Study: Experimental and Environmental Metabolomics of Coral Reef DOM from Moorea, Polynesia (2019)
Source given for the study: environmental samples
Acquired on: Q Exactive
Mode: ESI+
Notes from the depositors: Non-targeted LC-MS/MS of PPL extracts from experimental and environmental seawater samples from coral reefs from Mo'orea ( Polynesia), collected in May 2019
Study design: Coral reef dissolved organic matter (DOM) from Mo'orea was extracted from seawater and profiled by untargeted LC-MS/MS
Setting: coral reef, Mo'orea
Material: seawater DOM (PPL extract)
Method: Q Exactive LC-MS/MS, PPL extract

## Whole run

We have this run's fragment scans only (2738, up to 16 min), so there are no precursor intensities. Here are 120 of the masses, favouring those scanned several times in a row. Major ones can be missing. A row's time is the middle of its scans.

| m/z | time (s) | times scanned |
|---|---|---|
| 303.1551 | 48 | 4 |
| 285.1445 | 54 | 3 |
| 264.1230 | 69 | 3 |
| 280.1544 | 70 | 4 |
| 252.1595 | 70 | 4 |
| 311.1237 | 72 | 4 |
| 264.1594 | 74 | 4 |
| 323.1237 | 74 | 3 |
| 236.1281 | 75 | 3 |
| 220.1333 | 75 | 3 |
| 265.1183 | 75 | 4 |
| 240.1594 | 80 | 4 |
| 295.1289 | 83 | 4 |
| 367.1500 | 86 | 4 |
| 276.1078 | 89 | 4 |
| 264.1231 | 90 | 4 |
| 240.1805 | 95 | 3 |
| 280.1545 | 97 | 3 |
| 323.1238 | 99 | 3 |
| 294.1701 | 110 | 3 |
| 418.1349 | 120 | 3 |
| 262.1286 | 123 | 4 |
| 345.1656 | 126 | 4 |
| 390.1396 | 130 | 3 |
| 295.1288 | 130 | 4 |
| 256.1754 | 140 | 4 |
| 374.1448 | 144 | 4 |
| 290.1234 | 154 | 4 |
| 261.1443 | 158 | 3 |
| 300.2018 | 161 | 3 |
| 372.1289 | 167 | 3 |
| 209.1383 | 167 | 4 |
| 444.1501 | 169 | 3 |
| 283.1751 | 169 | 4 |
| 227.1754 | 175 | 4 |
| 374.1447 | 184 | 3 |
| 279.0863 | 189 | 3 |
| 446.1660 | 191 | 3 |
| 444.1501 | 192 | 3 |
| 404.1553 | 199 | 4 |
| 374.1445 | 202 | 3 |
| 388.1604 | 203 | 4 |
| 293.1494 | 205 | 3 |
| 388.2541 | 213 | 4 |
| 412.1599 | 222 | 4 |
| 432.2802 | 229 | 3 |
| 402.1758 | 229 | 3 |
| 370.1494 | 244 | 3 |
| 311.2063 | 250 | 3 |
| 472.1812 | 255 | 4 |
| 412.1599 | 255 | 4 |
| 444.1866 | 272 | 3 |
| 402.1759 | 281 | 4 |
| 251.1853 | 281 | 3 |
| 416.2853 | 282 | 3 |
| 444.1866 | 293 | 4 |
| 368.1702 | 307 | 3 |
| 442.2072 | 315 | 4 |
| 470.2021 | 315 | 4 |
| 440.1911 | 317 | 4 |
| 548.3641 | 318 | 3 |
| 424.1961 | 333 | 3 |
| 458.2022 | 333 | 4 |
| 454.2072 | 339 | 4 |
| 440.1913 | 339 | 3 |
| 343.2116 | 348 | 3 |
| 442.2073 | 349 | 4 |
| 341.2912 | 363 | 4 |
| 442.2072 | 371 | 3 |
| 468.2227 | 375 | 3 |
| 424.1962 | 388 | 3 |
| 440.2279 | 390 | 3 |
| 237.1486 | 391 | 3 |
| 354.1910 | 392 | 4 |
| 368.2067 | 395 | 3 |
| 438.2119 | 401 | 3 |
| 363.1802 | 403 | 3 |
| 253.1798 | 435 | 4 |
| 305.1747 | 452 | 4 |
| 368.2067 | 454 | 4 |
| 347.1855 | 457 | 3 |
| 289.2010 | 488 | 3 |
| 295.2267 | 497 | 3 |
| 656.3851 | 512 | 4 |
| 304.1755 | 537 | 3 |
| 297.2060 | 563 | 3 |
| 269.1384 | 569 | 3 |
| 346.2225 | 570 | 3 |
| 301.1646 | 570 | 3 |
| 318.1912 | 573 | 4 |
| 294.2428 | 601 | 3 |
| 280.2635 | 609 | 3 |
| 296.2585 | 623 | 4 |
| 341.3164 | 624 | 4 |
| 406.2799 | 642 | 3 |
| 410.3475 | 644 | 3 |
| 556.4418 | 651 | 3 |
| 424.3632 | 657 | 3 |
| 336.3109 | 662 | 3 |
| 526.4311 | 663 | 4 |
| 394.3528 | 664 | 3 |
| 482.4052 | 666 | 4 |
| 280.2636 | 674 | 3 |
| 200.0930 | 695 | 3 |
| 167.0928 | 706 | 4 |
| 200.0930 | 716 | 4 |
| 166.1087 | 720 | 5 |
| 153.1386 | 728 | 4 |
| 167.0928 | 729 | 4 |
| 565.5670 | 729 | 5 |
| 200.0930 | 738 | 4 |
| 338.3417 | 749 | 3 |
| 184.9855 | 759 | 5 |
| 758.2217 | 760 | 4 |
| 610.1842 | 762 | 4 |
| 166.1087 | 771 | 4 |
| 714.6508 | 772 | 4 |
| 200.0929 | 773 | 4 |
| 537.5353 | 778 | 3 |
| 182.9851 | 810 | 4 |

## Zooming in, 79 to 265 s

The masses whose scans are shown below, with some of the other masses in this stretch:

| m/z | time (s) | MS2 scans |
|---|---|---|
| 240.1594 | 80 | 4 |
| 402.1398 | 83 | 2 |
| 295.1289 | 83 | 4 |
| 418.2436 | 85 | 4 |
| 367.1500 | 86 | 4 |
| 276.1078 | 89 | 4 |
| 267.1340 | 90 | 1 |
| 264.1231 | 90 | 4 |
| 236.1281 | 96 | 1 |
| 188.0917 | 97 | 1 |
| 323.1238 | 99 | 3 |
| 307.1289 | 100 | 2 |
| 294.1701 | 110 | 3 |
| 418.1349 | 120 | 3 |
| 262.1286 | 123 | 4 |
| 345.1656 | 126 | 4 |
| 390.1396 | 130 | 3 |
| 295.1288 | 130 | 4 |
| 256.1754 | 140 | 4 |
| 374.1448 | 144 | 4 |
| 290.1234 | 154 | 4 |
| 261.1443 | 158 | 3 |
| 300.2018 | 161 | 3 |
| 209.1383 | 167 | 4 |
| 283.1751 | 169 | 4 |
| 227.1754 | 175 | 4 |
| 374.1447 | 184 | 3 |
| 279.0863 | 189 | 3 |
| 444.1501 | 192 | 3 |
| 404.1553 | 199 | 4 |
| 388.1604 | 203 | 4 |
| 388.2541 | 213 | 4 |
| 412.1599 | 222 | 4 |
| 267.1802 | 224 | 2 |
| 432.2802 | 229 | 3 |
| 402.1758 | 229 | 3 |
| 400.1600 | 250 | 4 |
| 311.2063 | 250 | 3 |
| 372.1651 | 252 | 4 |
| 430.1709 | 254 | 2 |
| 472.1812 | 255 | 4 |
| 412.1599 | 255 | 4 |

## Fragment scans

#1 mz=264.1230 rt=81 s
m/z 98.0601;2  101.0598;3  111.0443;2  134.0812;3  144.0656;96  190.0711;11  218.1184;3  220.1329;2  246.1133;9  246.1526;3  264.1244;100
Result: C14H18NO4+; most likely C14H17NO4 as [M+H]+. No structure assigned. Confidence 0.78.
Structure candidates for C14H17NO4 [M+H]+, most likely first: 2-morpholin-4-yl-4-oxo-4-phenylbutanoic acid, O=C(CC(C(=O)O)N1CCOCC1)c1ccccc1 (31%) | something else (69%)
Peaks: 264.1244 C14H18NO4+ precursor | 246.1133 C14H16NO3+ (H2O lost) | 144.0656 C6H10NO3+

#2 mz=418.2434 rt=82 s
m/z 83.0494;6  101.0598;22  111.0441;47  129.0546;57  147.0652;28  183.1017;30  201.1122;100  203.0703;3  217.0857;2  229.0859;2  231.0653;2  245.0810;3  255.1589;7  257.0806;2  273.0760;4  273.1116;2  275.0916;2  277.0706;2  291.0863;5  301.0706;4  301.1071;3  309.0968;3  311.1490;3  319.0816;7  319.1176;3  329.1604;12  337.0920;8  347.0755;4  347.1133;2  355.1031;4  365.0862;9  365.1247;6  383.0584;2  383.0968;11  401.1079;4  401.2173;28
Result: Composition C20H36NO8+; not identified further. Confidence 1.00.
Peaks: 401.2173 C20H33O8+ (NH3 lost) | 329.1604 C16H25O7+ (C4H11NO lost) | 255.1589 C14H23O4+ | 201.1122 C10H17O4+ | 183.1017 C10H15O3+ | 147.0652 C6H11O4+ | 129.0546 C6H9O3+ | 111.0441 C6H7O2+ | 101.0598 C5H9O2+ | 83.0494 C5H7O+

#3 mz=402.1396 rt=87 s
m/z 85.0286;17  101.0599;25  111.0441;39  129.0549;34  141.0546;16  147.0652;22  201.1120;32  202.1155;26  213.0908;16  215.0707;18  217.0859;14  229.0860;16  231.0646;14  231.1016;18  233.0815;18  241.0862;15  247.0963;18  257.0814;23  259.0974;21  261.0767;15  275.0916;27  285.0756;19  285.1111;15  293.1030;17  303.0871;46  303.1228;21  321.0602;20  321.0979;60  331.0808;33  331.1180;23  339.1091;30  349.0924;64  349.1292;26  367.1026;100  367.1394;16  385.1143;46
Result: C17H24NO10+; most likely C17H20O10 as [M+NH4]+. No structure assigned. Confidence 0.95.
Peaks: 367.1026 C17H19O9+ (H2O + NH3 lost) | 349.0924 C17H17O8+ (2 H2O + NH3 lost) | 331.0808 C17H15O7+ | 321.0979 C16H17O7+ | 321.0602 C15H13O8+ | 303.0871 C16H15O6+ | 285.0756 C16H13O5+ | 275.0916 C15H15O5+ | 261.0767 C14H13O5+ | 259.0974 C15H15O4+ | 257.0814 C15H13O4+ | 247.0963 C14H15O4+ | 241.0862 C15H13O3+ | 233.0815 C13H13O4+ | 231.1016 C14H15O3+ | 229.0860 C14H13O3+ | 217.0859 C13H13O3+ | 215.0707 C13H11O3+ | 213.0908 C14H13O2+ | 201.1120 C10H17O4+ | 147.0652 C6H11O4+ | 141.0546 C7H9O3+ | 129.0549 C6H9O3+ | 111.0441 C6H7O2+ | 101.0599 C5H9O2+ | 85.0286 C4H5O2+

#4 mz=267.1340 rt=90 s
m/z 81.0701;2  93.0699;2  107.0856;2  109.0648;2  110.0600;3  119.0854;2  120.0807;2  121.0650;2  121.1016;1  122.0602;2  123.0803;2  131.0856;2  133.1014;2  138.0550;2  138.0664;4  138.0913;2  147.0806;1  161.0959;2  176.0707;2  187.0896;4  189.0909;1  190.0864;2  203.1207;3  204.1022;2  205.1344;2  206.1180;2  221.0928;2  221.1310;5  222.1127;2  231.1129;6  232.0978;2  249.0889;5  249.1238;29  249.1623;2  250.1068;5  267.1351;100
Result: Composition C13H19N2O4+; not identified further. Confidence 0.93.
Peaks: 267.1351 C13H19N2O4+ precursor | 250.1068 C13H16NO4+ (NH3 lost) | 249.1238 C13H17N2O3+ (H2O lost) | 232.0978 C13H14NO3+ (H2O + NH3 lost) | 231.1129 C13H15N2O2+ (2 H2O lost) | 222.1127 C12H16NO3+ (CH3NO lost) | 221.0928 C11H13N2O3+ (C2H6O lost) | 206.1180 C12H16NO2+ (CH3NO2 lost) | 205.1344 C12H17N2O+ (CH2O3 lost) | 204.1022 C12H14NO2+ (CH5NO2 lost) | 190.0864 C11H12NO2+ (C2H7NO2 lost) | 189.0909 C12H13O2+ (CH6N2O2 lost) | 176.0707 C10H10NO2+ (C3H9NO2 lost) | 161.0959 C11H13O+ | 147.0806 C10H11O+ | 138.0913 C8H12NO+ | 138.0550 C7H8NO2+ | 133.1014 C10H13+ | 131.0856 C10H11+ | 123.0803 C8H11O+ | 122.0602 C7H8NO+ | 121.1016 C9H13+ | 121.0650 C8H9O+ | 120.0807 C8H10N+ | 119.0854 C9H11+ | 110.0600 C6H8NO+ | 109.0648 C7H9O+ | 107.0856 C8H11+ | 93.0699 C7H9+ | 81.0701 C6H9+

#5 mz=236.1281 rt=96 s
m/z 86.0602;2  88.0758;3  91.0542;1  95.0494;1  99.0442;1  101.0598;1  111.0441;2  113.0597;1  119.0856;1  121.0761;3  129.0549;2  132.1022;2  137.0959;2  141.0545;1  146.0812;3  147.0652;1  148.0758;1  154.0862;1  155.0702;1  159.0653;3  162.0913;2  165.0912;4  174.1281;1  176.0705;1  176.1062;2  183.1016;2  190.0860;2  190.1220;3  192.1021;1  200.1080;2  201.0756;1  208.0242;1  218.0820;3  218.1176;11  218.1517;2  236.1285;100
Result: Composition C13H18NO3+; not identified further. Confidence 0.99.
Peaks: 236.1285 C13H18NO3+ precursor | 218.1176 C13H16NO2+ (H2O lost) | 200.1080 C13H14NO+ (2 H2O lost) | 192.1021 C11H14NO2+ (C2H4O lost) | 190.1220 C12H16NO+ (CH2O2 lost) | 190.0860 C11H12NO2+ (C2H6O lost) | 183.1016 C10H15O3+ (C3H3N lost) | 176.1062 C11H14NO+ (C2H4O2 lost) | 176.0705 C10H10NO2+ (C3H8O lost) | 174.1281 C12H16N+ (CH2O3 lost) | 165.0912 C10H13O2+ (C3H5NO lost) | 162.0913 C10H12NO+ (C3H6O2 lost) | 155.0702 C8H11O3+ (C5H7N lost) | 154.0862 C8H12NO2+ (C5H6O lost) | 148.0758 C9H10NO+ (C4H8O2 lost) | 146.0812 C6H12NO3+ (C7H6 lost) | 141.0545 C7H9O3+ (C6H9N lost) | 137.0959 C9H13O+ (C4H5NO2 lost) | 132.1022 C6H14NO2+ | 129.0549 C6H9O3+ | 119.0856 C9H11+ | 113.0597 C6H9O2+ | 111.0441 C6H7O2+ | 101.0598 C5H9O2+ | 99.0442 C5H7O2+ | 95.0494 C6H7O+ | 91.0542 C7H7+ | 88.0758 C4H10NO+ | 86.0602 C4H8NO+

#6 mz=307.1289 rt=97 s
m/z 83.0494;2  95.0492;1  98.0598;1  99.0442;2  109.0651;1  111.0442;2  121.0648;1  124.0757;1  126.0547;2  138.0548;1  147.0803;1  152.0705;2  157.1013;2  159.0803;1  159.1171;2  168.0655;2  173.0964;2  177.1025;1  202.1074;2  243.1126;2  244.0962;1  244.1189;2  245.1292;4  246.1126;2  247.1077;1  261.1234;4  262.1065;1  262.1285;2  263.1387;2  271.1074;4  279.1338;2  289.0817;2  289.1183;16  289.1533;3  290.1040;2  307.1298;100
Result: Composition C15H19N2O5+; not identified further. Confidence 1.00.
Peaks: 307.1298 C15H19N2O5+ precursor | 289.1183 C15H17N2O4+ (H2O lost) | 279.1338 C14H19N2O4+ (CO lost) | 271.1074 C15H15N2O3+ (2 H2O lost) | 263.1387 C14H19N2O3+ (CO2 lost) | 262.1065 C14H16NO4+ (CH3NO lost) | 261.1234 C14H17N2O3+ (CH2O2 lost) | 247.1077 C13H15N2O3+ (C2H4O2 lost) | 246.1126 C14H16NO3+ (CH3NO2 lost) | 245.1292 C14H17N2O2+ (CH2O3 lost) | 244.0962 C14H14NO3+ (CH5NO2 lost) | 243.1126 C14H15N2O2+ (CH2O2 + H2O lost) | 202.1074 C9H16NO4+ | 177.1025 C10H13N2O+ | 173.0964 C12H13O+ | 168.0655 C8H10NO3+ | 159.1171 C12H15+ | 159.0803 C11H11O+ | 157.1013 C12H13+ | 152.0705 C8H10NO2+ | 147.0803 C10H11O+ | 138.0548 C7H8NO2+ | 126.0547 C6H8NO2+ | 124.0757 C7H10NO+ | 121.0648 C8H9O+ | 111.0442 C6H7O2+ | 109.0651 C7H9O+ | 99.0442 C5H7O2+ | 98.0598 C5H8NO+ | 95.0492 C6H7O+ | 83.0494 C5H7O+

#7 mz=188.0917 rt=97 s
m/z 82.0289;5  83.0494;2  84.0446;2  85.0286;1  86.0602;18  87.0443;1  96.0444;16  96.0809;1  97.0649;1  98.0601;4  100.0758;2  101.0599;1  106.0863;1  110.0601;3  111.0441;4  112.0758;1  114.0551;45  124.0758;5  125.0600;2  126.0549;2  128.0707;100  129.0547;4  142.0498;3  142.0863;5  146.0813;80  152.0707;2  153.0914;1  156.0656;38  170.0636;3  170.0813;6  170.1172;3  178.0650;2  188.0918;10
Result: Composition C8H14NO4+; not identified further. Confidence 1.00. Likely class: Organooxygen compounds.
Peaks: 188.0918 C8H14NO4+ precursor | 170.0813 C8H12NO3+ (H2O lost) | 156.0656 C7H10NO3+ (CH4O lost) | 146.0813 C6H12NO3+ (C2H2O lost) | 142.0863 C7H12NO2+ (CH2O2 lost) | 128.0707 C6H10NO2+ (C2H4O2 lost) | 124.0758 C7H10NO+ (CH2O2 + H2O lost) | 114.0551 C5H8NO2+ (C3H6O2 lost) | 96.0444 C5H6NO+ (C3H8O3 lost) | 86.0602 C4H8NO+ | 82.0289 C4H4NO+

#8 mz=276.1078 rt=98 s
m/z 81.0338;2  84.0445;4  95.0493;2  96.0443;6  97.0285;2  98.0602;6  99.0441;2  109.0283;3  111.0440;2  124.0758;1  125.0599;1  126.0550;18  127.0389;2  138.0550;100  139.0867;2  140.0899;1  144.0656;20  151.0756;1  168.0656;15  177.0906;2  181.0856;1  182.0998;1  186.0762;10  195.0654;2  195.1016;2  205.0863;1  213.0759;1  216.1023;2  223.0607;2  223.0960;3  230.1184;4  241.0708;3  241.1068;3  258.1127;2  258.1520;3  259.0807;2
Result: Composition C11H18NO7+; not identified further. Confidence 1.00. Likely class: Organooxygen compounds.
Peaks: 186.0762 C8H12NO4+ (C3H6O3 lost) | 168.0656 C8H10NO3+ | 144.0656 C6H10NO3+ | 138.0550 C7H8NO2+ | 126.0550 C6H8NO2+ | 98.0602 C5H8NO+ | 96.0443 C5H6NO+ | 84.0445 C4H6NO+

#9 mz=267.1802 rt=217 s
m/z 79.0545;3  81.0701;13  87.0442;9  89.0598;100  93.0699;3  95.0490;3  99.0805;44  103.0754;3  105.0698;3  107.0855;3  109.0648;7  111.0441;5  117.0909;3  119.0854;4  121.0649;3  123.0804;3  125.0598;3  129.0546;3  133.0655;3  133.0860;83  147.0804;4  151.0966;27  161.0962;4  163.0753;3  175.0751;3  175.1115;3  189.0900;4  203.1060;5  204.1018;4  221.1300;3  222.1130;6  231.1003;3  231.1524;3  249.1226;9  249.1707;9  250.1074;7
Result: C12H27O6+; most likely C12H26O6 as [M+H]+. No structure assigned. Confidence 0.99.
Peaks: 151.0966 C6H15O4+ | 133.0860 C6H13O3+ | 111.0441 C6H7O2+ | 109.0648 C7H9O+ | 99.0805 C6H11O+ | 89.0598 C4H9O2+ | 87.0442 C4H7O2+ | 81.0701 C6H9+

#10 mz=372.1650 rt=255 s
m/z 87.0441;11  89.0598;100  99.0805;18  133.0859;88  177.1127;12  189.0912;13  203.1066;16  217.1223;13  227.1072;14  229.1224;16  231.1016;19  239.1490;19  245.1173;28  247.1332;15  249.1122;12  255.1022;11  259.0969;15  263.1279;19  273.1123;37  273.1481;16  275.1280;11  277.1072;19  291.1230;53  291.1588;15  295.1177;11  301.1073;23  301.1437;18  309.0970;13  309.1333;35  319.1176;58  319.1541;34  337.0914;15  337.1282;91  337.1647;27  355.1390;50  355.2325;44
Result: C17H26NO8+; most likely C17H22O8 as [M+NH4]+. No structure assigned. Confidence 0.99.
Peaks: 355.1390 C17H23O8+ (NH3 lost) | 337.1282 C17H21O7+ (H2O + NH3 lost) | 319.1176 C17H19O6+ (2 H2O + NH3 lost) | 309.1333 C16H21O6+ (CH5NO2 lost) | 309.0970 C15H17O7+ | 301.1073 C17H17O5+ | 295.1177 C15H19O6+ (C2H7NO2 lost) | 291.1230 C16H19O5+ | 277.1072 C15H17O5+ | 275.1280 C16H19O4+ | 273.1123 C16H17O4+ | 263.1279 C15H19O4+ | 259.0969 C15H15O4+ | 255.1022 C16H15O3+ | 249.1122 C14H17O4+ | 247.1332 C15H19O3+ | 245.1173 C15H17O3+ | 231.1016 C14H15O3+ | 229.1224 C15H17O2+ | 227.1072 C15H15O2+ | 217.1223 C14H17O2+ | 203.1066 C13H15O2+ | 189.0912 C12H13O2+ | 177.1127 C8H17O4+ | 133.0859 C6H13O3+ | 99.0805 C6H11O+ | 89.0598 C4H9O2+ | 87.0441 C4H7O2+

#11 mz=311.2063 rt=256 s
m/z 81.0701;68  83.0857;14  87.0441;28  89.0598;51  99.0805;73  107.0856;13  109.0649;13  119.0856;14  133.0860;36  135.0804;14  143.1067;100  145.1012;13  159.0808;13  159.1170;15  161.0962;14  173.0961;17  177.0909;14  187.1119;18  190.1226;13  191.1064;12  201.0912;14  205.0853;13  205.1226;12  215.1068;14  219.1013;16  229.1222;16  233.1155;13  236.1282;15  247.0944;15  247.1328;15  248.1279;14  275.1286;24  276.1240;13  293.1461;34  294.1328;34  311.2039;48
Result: C14H31O7+; most likely C14H30O7 as [M+H]+. No structure assigned. Confidence 0.90.
Peaks: 311.2039 C14H31O7+ precursor | 161.0962 C11H13O+ | 159.1170 C12H15+ | 159.0808 C11H11O+ | 145.1012 C11H13+ | 143.1067 C8H15O2+ | 135.0804 C9H11O+ | 133.0860 C6H13O3+ | 119.0856 C9H11+ | 109.0649 C7H9O+ | 107.0856 C8H11+ | 99.0805 C6H11O+ | 89.0598 C4H9O2+ | 87.0441 C4H7O2+ | 83.0857 C6H11+ | 81.0701 C6H9+

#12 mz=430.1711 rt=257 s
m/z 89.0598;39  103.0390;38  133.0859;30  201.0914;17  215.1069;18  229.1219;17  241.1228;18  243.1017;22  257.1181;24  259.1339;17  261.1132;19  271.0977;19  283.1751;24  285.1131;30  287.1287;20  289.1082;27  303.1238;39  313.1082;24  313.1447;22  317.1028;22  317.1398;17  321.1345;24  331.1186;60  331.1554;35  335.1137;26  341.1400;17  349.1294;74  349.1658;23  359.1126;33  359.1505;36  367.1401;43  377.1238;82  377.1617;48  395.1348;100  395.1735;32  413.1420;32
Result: C19H28NO10+; most likely C19H24O10 as [M+NH4]+. No structure assigned. Confidence 0.97.
Peaks: 395.1348 C19H23O9+ (H2O + NH3 lost) | 377.1238 C19H21O8+ (2 H2O + NH3 lost) | 359.1126 C19H19O7+ | 331.1186 C18H19O6+ | 317.1028 C17H17O6+ | 287.1287 C17H19O4+ | 285.1131 C17H17O4+ | 261.1132 C15H17O4+ | 259.1339 C16H19O3+ | 257.1181 C16H17O3+ | 241.1228 C16H17O2+ | 229.1219 C15H17O2+ | 215.1069 C14H15O2+ | 201.0914 C13H13O2+ | 133.0859 C6H13O3+ | 103.0390 C4H7O3+ | 89.0598 C4H9O2+

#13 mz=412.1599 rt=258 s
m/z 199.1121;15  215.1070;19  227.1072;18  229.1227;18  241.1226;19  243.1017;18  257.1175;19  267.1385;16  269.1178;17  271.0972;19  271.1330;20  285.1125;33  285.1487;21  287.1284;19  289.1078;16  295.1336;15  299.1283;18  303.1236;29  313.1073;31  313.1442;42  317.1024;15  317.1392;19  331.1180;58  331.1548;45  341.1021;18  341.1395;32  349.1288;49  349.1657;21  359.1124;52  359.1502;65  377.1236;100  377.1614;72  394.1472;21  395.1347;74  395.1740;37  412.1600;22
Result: C19H26NO9+; most likely C19H22O9 as [M+NH4]+. No structure assigned. Confidence 0.92.
Peaks: 412.1600 C19H26NO9+ precursor | 395.1347 C19H23O9+ (NH3 lost) | 377.1236 C19H21O8+ (H2O + NH3 lost) | 359.1124 C19H19O7+ (2 H2O + NH3 lost) | 349.1288 C18H21O7+ (CH5NO2 lost) | 341.1021 C19H17O6+ | 331.1180 C18H19O6+ | 317.1392 C18H21O5+ (CH5NO4 lost) | 317.1024 C17H17O6+ | 313.1073 C18H17O5+ | 303.1236 C17H19O5+ | 299.1283 C18H19O4+ | 289.1078 C16H17O5+ | 287.1284 C17H19O4+ | 285.1487 C18H21O3+ | 285.1125 C17H17O4+ | 271.1330 C17H19O3+ | 271.0972 C16H15O4+ | 269.1178 C17H17O3+ | 267.1385 C18H19O2+ | 257.1175 C16H17O3+ | 243.1017 C15H15O3+ | 241.1226 C16H17O2+ | 229.1227 C15H17O2+ | 227.1072 C15H15O2+ | 215.1070 C14H15O2+ | 199.1121 C14H15O+

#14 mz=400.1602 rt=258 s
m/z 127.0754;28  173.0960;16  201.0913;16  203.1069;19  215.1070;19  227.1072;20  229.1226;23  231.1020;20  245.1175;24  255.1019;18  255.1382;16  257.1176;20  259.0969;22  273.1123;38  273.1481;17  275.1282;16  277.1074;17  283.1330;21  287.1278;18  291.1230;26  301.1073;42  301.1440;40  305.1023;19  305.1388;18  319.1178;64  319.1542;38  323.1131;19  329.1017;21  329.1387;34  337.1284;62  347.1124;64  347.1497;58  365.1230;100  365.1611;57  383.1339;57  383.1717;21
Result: Composition C18H26NO9+; not identified further. Confidence 1.00.
Peaks: 383.1339 C18H23O9+ (NH3 lost) | 365.1230 C18H21O8+ (H2O + NH3 lost) | 347.1124 C18H19O7+ (2 H2O + NH3 lost) | 337.1284 C17H21O7+ (CH5NO2 lost) | 329.1017 C18H17O6+ | 323.1131 C16H19O7+ (C2H7NO2 lost) | 319.1178 C17H19O6+ | 305.1388 C17H21O5+ (CH5NO4 lost) | 305.1023 C16H17O6+ | 301.1073 C17H17O5+ | 291.1230 C16H19O5+ | 287.1278 C17H19O4+ | 277.1074 C15H17O5+ | 275.1282 C16H19O4+ | 273.1481 C17H21O3+ | 273.1123 C16H17O4+ | 259.0969 C15H15O4+ | 257.1176 C16H17O3+ | 255.1382 C17H19O2+ | 255.1019 C16H15O3+ | 245.1175 C15H17O3+ | 231.1020 C14H15O3+ | 229.1226 C15H17O2+ | 227.1072 C15H15O2+ | 215.1070 C14H15O2+ | 203.1069 C13H15O2+ | 201.0913 C13H13O2+ | 173.0960 C12H13O+ | 127.0754 C7H11O2+

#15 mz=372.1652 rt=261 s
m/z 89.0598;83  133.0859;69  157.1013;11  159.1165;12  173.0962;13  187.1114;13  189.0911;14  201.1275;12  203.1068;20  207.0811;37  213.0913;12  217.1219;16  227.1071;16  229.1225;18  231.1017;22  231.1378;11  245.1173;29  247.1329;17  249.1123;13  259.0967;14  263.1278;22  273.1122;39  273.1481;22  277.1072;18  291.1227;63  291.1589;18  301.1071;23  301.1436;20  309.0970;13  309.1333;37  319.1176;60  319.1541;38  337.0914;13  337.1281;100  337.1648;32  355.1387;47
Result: C17H26NO8+; most likely C17H22O8 as [M+NH4]+. No structure assigned. Confidence 1.00.
Peaks: 355.1387 C17H23O8+ (NH3 lost) | 337.1281 C17H21O7+ (H2O + NH3 lost) | 319.1176 C17H19O6+ (2 H2O + NH3 lost) | 309.1333 C16H21O6+ (CH5NO2 lost) | 309.0970 C15H17O7+ | 301.1071 C17H17O5+ | 291.1227 C16H19O5+ | 277.1072 C15H17O5+ | 273.1122 C16H17O4+ | 263.1278 C15H19O4+ | 259.0967 C15H15O4+ | 249.1123 C14H17O4+ | 247.1329 C15H19O3+ | 245.1173 C15H17O3+ | 231.1378 C15H19O2+ | 231.1017 C14H15O3+ | 229.1225 C15H17O2+ | 227.1071 C15H15O2+ | 217.1219 C14H17O2+ | 213.0913 C14H13O2+ | 207.0811 C15H11O+ | 203.1068 C13H15O2+ | 201.1275 C14H17O+ | 189.0911 C12H13O2+ | 187.1114 C13H15O+ | 173.0962 C12H13O+ | 159.1165 C12H15+ | 157.1013 C12H13+ | 133.0859 C6H13O3+ | 89.0598 C4H9O2+

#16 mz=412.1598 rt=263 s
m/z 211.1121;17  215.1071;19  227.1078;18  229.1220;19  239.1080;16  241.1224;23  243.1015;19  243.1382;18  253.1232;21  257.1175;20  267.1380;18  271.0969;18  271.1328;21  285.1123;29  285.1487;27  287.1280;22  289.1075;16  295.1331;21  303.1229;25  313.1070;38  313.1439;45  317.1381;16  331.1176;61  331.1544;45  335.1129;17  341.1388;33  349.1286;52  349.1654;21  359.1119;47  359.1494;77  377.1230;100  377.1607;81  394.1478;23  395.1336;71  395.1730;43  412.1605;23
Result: C19H26NO9+; most likely C19H22O9 as [M+NH4]+. No structure assigned. Confidence 0.92.
Peaks: 412.1605 C19H26NO9+ precursor | 395.1336 C19H23O9+ (NH3 lost) | 377.1230 C19H21O8+ (H2O + NH3 lost) | 359.1119 C19H19O7+ (2 H2O + NH3 lost) | 349.1286 C18H21O7+ (CH5NO2 lost) | 335.1129 C17H19O7+ (C2H7NO2 lost) | 331.1176 C18H19O6+ | 317.1381 C18H21O5+ (CH5NO4 lost) | 313.1070 C18H17O5+ | 303.1229 C17H19O5+ | 289.1075 C16H17O5+ | 287.1280 C17H19O4+ | 285.1487 C18H21O3+ | 285.1123 C17H17O4+ | 271.1328 C17H19O3+ | 271.0969 C16H15O4+ | 267.1380 C18H19O2+ | 257.1175 C16H17O3+ | 253.1232 C17H17O2+ | 243.1382 C16H19O2+ | 243.1015 C15H15O3+ | 241.1224 C16H17O2+ | 229.1220 C15H17O2+ | 215.1071 C14H15O2+ | 211.1121 C15H15O+

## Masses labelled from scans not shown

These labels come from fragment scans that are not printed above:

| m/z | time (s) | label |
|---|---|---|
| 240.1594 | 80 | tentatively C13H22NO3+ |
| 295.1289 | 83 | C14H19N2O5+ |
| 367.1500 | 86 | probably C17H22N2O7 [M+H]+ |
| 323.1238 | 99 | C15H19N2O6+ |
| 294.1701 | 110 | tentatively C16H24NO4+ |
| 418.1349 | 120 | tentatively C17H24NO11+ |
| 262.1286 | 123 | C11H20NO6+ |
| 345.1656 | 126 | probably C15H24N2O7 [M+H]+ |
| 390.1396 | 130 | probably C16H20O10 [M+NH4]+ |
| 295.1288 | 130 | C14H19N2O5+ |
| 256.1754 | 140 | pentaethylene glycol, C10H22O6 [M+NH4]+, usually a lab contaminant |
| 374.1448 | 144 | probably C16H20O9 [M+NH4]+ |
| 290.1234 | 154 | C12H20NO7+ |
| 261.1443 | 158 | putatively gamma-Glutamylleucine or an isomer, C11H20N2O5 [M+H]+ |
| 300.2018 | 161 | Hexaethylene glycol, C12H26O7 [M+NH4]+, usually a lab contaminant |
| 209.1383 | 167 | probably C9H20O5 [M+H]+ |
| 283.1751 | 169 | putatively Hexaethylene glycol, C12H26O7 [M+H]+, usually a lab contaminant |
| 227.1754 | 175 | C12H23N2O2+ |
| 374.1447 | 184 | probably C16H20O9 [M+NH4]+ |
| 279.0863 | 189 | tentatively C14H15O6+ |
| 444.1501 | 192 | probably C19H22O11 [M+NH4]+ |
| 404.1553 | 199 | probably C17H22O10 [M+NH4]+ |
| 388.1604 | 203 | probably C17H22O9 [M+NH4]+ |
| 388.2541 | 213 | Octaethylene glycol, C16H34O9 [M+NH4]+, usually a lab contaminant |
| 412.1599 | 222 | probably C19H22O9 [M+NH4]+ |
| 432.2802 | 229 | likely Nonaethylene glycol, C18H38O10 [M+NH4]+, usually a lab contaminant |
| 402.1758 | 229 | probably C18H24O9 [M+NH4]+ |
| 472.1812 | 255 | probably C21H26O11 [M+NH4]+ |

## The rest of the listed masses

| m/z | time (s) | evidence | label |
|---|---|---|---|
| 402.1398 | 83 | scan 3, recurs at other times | probably C17H20O10 [M+NH4]+ (perhaps background, or a peak's tail) |
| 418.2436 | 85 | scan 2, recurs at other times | C20H36NO8+ (perhaps background, or a peak's tail) |
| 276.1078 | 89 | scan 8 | C11H18NO7+ |
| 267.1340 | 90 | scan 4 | C13H19N2O4+ |
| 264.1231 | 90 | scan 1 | probably C14H17NO4 [M+H]+ |
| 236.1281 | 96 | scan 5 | C13H18NO3+ |
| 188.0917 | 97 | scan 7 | C8H14NO4+ |
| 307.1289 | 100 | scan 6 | C15H19N2O5+ |
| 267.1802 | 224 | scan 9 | probably C12H26O6 [M+H]+, in a PEG-type series, so probably a contaminant |
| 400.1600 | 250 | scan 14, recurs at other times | C18H26NO9+ (perhaps background, or a peak's tail) |
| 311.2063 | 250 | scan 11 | probably C14H30O7 [M+H]+, in a PEG-type series, so probably a contaminant |
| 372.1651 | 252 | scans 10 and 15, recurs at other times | probably C17H22O8 [M+NH4]+ (perhaps background, or a peak's tail) |
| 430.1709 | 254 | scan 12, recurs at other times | probably C19H24O10 [M+NH4]+ (perhaps background, or a peak's tail) |
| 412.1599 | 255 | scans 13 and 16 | probably C19H22O9 [M+NH4]+ |